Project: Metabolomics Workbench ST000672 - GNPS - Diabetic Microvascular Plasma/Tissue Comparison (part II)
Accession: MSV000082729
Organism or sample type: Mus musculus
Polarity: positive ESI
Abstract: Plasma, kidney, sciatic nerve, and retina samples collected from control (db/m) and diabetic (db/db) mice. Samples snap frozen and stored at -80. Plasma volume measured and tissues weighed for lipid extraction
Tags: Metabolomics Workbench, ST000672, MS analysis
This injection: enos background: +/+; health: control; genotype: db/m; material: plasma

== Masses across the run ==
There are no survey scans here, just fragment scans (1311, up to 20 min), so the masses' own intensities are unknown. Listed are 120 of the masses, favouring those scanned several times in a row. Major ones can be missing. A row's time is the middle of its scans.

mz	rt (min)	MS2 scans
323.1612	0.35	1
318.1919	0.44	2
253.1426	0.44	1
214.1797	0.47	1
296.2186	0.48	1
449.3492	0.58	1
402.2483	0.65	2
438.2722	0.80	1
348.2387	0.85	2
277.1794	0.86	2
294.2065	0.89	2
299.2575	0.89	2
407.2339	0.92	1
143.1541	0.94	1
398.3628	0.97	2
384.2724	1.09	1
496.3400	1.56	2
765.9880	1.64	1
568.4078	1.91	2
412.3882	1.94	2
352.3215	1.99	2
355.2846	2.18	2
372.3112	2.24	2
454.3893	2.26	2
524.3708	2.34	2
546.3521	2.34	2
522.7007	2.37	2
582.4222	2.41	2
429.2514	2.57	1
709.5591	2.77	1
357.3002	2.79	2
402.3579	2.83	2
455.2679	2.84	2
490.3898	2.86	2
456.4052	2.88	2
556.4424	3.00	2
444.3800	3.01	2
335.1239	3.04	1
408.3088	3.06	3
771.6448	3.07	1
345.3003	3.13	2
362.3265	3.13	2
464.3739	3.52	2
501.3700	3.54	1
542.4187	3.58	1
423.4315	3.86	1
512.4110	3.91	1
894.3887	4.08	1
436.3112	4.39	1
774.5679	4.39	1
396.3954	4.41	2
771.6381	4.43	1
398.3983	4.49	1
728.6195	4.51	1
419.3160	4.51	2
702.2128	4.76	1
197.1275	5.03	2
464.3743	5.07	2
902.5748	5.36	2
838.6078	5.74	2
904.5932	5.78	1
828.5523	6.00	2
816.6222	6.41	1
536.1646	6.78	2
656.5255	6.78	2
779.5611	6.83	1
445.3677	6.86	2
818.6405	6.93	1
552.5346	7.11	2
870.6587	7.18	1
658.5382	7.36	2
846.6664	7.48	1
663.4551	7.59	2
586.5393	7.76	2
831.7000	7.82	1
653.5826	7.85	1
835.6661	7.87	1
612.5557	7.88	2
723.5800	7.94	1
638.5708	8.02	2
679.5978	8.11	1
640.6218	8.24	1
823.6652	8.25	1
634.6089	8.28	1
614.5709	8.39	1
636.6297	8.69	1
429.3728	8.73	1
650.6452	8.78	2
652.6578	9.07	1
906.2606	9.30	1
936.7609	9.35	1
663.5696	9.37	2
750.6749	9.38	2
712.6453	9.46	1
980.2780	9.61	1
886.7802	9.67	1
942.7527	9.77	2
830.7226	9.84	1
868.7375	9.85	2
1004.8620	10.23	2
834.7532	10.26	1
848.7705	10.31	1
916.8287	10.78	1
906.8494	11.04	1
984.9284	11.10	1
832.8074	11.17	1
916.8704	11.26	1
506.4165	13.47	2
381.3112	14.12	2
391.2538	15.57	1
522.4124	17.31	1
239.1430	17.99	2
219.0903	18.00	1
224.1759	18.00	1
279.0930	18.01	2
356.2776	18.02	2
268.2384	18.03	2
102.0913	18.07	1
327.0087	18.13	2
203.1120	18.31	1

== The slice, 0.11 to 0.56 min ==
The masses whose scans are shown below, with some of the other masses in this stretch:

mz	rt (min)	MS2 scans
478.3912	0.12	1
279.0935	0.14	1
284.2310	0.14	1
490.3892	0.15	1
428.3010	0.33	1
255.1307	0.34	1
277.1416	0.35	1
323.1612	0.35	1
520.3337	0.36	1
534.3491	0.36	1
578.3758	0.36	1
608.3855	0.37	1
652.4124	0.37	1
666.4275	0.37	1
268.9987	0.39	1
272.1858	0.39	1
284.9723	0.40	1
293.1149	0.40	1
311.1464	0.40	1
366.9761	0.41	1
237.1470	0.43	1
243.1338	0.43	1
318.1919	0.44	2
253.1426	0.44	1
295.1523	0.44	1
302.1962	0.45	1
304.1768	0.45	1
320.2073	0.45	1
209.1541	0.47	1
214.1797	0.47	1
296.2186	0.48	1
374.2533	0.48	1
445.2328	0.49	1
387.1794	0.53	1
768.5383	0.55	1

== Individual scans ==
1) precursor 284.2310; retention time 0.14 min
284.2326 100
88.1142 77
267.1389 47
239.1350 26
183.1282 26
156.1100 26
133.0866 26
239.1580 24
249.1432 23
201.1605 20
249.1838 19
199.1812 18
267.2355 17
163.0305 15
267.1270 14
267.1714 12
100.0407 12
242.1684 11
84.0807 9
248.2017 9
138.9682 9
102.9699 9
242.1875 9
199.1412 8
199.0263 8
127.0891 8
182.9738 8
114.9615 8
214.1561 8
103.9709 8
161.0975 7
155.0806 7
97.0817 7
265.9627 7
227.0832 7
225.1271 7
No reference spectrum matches. No confident formula. Low-mass fragments fit 84.0807 C5H10N+.

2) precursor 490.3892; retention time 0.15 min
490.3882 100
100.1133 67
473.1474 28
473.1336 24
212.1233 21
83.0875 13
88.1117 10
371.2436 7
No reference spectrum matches. No confident formula. Low-mass fragments fit 100.1133 C6H14N+, 88.1117 C5H14N+.

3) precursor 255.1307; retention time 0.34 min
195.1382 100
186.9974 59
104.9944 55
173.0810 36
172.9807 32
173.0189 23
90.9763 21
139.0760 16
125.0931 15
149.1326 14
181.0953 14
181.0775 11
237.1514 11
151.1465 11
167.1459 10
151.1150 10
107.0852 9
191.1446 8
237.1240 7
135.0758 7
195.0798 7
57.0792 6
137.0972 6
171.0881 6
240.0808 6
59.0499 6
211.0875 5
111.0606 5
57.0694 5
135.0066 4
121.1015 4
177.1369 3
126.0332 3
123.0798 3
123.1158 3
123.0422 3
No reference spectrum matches. No confident formula. Low-mass fragments fit 59.0499 C3H7O+.

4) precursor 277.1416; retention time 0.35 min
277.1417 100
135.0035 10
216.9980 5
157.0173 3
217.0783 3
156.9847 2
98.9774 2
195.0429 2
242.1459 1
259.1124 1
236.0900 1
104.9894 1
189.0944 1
Tentative composition C14H22NaO4+. Another ion of the same compound would help confirm this.

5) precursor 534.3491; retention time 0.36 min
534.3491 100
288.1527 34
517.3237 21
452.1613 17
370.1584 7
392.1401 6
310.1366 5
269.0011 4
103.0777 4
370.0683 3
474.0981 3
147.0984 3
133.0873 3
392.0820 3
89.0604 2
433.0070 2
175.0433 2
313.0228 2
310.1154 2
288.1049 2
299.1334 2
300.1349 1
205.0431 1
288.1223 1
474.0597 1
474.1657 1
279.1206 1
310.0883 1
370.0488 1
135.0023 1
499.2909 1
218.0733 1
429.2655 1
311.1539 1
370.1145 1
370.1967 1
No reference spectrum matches. No confident formula. Neutral losses: NH3 to 517.3237. Low-mass fragments fit 133.0873 C6H13O3+, 89.0604 C4H9O2+.

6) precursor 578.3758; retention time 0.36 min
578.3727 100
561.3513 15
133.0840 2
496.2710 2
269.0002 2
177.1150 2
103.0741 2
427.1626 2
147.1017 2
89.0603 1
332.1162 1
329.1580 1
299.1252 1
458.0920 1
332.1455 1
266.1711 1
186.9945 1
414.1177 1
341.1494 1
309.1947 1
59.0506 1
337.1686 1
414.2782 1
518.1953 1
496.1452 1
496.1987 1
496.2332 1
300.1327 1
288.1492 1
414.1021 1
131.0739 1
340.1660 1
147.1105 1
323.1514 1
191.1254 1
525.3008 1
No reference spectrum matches. No confident formula. Neutral losses: NH3 to 561.3513. Low-mass fragments fit 89.0603 C4H9O2+.

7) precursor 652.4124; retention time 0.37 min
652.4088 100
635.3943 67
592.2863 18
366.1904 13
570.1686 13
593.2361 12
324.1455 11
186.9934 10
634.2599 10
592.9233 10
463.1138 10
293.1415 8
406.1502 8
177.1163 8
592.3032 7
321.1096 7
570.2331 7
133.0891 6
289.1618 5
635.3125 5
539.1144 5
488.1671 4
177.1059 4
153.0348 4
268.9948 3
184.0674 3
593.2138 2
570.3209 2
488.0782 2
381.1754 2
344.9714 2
Tentative composition C28H62NO15+. This spectrum alone may not be enough to confirm it.

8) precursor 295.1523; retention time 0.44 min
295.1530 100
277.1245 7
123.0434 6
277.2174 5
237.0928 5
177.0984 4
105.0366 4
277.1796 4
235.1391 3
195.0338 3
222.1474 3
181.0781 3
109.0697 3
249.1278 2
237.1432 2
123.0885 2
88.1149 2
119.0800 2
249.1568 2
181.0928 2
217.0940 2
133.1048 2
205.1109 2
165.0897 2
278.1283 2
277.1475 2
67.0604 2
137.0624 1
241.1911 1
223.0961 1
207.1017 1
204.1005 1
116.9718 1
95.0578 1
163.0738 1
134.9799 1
Tentative composition C14H24NaO5+. Another ion of the same compound would help confirm this.

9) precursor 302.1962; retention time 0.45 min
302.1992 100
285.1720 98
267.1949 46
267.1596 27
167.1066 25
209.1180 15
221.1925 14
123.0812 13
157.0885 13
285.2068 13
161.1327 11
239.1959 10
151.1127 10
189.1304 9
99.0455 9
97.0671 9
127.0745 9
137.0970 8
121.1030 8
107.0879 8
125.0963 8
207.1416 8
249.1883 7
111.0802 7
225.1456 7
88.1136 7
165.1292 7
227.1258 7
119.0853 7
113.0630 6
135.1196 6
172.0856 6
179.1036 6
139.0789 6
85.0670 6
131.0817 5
Tentative composition C15H28NO5+.
Structure candidates for C15H24O5 [M+NH4]+, most likely first:
  CC1CCC2C(C)(O)COC3OC4(C)CCC1C32OO4: 7%
  COC1OC2OC3CCC4C(C)CCC(C1C)C24OO3: 5%
  something else: 88%
Annotated peaks:
  99.0455 = C5H7O2+
  111.0802 = C7H11O+
  119.0853 = C9H11+
  123.0812 = C8H11O+
  125.0963 = C8H13O+
  137.0970 = C9H13O+
  151.1127 = C10H15O+
  157.0885 = C11H11N+•
  161.1327 = C12H17+
  165.1292 = C11H17O+
  167.1066 = C10H15O2+
  209.1180 = C12H17O3+
  267.1596 = C15H23O4+ loss of H2O + NH3
  285.1720 = C15H25O5+ loss of NH3
  302.1992 = C15H28NO5+ (precursor)

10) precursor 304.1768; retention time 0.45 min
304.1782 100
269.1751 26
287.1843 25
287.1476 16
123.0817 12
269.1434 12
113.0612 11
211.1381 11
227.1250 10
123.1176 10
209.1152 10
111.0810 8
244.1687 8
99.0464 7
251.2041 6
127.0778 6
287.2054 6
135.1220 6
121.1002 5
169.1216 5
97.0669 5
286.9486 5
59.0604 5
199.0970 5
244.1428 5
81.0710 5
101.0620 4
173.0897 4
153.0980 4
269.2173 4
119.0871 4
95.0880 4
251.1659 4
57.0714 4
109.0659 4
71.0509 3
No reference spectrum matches. No confident formula. Low-mass fragments fit 123.1176 C9H15+, 123.0817 C8H11O+, 113.0612 C6H9O2+, 109.0659 C7H9O+, 81.0710 C6H9+, 59.0604 C2H7N2+.

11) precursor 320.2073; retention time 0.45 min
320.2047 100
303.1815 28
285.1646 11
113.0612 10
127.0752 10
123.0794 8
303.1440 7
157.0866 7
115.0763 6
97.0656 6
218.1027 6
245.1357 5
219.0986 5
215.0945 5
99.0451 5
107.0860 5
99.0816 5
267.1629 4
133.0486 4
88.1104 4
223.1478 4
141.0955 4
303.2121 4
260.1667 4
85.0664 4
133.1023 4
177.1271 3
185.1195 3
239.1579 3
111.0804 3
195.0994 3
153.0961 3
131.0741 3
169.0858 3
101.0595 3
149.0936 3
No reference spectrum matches. No confident formula. Neutral losses: NH3 to 303.1815. Low-mass fragments fit 133.1023 C10H13+, 115.0763 C6H11O2+, 113.0612 C6H9O2+, 107.0860 C8H11+, 99.0816 C6H11O+, 99.0451 C5H7O2+, 97.0656 C6H9O+.

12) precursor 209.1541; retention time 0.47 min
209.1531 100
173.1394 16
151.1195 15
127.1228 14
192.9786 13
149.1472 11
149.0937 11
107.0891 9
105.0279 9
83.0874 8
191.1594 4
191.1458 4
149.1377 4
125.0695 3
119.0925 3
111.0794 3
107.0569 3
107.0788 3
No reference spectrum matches. No confident formula.

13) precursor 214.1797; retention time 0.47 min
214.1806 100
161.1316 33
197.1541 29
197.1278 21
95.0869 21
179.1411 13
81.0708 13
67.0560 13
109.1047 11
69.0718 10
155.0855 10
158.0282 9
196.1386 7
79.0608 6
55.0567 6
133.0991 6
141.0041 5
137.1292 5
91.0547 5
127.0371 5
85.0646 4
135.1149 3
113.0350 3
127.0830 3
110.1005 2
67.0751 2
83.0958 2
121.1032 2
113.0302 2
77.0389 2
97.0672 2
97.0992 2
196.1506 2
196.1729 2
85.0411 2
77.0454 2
Composition C12H24NO2+; not identified further.

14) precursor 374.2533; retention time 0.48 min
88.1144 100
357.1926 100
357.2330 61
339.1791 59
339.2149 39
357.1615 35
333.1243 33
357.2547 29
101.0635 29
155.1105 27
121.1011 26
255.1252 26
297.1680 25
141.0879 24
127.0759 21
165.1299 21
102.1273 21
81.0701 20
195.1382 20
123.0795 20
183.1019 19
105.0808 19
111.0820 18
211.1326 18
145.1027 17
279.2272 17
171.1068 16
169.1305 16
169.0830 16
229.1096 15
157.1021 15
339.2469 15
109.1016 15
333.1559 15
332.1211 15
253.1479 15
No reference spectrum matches. No confident formula. Low-mass fragments fit 157.1021 C12H13+, 145.1027 C11H13+, 121.1011 C9H13+, 109.1016 C8H13+, 102.1273 C6H16N+, 81.0701 C6H9+.

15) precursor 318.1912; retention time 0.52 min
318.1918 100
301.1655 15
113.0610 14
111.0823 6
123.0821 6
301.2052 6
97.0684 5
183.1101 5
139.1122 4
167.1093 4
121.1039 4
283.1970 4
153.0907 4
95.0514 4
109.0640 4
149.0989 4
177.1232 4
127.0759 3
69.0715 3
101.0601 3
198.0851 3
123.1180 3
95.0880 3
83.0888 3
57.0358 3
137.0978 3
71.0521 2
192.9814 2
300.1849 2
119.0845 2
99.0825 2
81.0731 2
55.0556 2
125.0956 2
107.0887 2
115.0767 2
Tentative composition C15H28NO6+.

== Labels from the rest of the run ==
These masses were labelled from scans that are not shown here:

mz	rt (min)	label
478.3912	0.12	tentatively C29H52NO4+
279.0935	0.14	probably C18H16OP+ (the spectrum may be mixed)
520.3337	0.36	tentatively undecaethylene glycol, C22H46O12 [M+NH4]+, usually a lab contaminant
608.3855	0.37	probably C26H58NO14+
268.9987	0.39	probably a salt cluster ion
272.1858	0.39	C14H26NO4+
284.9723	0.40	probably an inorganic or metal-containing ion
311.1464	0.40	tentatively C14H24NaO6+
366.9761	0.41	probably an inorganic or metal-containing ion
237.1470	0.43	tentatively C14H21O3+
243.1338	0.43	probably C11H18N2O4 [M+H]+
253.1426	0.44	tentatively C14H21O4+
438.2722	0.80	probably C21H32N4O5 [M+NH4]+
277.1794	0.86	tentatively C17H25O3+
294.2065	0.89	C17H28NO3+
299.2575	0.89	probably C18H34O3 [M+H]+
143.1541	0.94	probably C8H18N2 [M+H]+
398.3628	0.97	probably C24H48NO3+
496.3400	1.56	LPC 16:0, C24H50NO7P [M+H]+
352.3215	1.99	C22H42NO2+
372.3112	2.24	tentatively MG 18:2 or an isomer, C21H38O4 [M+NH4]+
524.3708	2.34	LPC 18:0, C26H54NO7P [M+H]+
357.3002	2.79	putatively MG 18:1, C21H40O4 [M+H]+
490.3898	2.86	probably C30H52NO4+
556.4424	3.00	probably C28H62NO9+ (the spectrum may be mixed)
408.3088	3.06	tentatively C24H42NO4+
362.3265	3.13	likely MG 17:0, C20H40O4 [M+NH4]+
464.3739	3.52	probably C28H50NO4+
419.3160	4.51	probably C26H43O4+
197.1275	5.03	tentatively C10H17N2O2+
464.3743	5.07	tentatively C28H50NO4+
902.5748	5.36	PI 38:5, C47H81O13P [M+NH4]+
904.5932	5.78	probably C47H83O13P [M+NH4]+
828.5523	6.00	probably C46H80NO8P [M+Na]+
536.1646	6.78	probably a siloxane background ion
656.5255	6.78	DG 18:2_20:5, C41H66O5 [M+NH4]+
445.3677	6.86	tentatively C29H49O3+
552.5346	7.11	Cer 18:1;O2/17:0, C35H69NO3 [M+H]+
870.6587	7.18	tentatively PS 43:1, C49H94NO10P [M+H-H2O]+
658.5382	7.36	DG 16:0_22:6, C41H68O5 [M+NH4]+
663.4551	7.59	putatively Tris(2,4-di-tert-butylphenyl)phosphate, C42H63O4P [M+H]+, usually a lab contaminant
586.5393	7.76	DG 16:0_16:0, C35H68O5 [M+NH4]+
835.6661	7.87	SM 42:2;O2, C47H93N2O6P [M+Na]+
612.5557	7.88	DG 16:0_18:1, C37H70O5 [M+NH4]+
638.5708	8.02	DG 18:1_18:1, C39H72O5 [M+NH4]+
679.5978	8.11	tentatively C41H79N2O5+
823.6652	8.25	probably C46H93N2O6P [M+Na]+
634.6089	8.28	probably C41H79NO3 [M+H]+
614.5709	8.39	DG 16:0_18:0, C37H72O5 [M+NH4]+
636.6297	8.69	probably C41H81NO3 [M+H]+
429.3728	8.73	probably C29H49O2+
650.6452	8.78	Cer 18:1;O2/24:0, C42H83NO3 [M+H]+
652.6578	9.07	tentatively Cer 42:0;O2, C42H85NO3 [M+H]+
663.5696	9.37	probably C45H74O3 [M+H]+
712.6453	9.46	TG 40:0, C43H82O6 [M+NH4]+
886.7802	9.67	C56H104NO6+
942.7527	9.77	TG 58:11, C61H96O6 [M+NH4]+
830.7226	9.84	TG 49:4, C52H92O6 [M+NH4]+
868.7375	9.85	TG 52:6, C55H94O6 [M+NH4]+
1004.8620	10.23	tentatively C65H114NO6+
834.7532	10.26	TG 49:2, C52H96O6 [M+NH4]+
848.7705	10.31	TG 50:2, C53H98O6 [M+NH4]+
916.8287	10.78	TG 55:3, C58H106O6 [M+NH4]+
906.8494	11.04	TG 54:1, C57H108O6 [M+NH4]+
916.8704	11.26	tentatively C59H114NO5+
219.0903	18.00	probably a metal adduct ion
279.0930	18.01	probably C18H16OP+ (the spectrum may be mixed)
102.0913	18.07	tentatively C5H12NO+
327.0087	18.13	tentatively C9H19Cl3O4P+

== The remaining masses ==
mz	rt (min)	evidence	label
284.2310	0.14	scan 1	unlabelled
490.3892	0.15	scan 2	unlabelled
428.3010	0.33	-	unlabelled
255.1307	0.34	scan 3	unlabelled
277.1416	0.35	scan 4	tentatively C14H22NaO4+
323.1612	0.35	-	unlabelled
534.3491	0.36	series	probably a PEG-type polymer or detergent, one of a series 44.026 Da apart in neutral mass
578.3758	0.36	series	probably a PEG-type polymer or detergent, one of a series 44.026 Da apart in neutral mass
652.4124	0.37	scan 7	tentatively C28H62NO15+
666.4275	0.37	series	probably a PEG-type polymer or detergent, one of a series 44.026 Da apart in neutral mass
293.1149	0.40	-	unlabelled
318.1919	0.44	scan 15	tentatively C15H28NO6+
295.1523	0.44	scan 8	tentatively C14H24NaO5+
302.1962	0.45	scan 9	tentatively C15H28NO5+
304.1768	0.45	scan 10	unlabelled
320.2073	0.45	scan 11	unlabelled
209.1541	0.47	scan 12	unlabelled
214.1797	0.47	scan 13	probably C12H24NO2+
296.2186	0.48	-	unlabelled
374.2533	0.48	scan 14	unlabelled
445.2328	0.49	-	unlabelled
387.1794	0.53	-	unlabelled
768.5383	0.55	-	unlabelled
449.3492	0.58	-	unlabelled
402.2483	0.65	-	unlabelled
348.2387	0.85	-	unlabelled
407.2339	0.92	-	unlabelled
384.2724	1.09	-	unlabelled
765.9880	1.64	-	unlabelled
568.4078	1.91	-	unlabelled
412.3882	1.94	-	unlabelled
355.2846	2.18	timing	probably [M+H]+ of the molecule that gives 372.3112 (tentatively MG 18:2 or an isomer)
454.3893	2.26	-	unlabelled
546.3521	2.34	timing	probably [M+Na]+ of the molecule that gives 524.3708 (LPC 18:0)
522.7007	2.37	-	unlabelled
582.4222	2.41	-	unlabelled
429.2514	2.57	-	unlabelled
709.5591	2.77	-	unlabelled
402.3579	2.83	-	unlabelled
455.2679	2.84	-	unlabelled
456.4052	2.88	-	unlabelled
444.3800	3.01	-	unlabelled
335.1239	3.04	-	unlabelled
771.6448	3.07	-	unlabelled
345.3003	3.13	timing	probably [M+H]+ of the molecule that gives 362.3265 (likely MG 17:0)
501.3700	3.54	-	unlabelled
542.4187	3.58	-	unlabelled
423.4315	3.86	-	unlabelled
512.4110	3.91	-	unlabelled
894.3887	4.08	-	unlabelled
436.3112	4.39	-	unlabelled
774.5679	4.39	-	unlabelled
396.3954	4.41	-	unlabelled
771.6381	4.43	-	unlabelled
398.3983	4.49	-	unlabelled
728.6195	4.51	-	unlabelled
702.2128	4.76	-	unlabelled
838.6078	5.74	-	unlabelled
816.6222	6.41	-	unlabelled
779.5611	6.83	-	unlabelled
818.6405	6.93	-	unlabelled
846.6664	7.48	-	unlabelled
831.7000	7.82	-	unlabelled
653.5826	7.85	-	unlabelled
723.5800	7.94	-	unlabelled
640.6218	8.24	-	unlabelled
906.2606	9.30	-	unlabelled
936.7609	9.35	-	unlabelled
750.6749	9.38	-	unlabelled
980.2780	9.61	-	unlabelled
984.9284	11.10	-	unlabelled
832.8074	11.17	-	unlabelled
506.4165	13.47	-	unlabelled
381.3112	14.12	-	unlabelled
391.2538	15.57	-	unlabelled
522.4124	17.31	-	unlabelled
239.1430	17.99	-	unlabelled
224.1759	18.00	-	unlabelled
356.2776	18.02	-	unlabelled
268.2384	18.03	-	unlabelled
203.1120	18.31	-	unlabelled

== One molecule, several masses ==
- At 2.24 min, 2 masses probably come from one molecule, tentatively MG 18:2 or an isomer (C21H38O4): 372.3112 [M+NH4]+ and 355.2846 [M+H]+.
- At 2.34 min, 2 masses probably come from one molecule, LPC 18:0 (C26H54NO7P): 524.3708 [M+H]+ and 546.3521 [M+Na]+.
- At 3.13 min, 2 masses probably come from one molecule, likely MG 17:0 (C20H40O4): 362.3265 [M+NH4]+ and 345.3003 [M+H]+.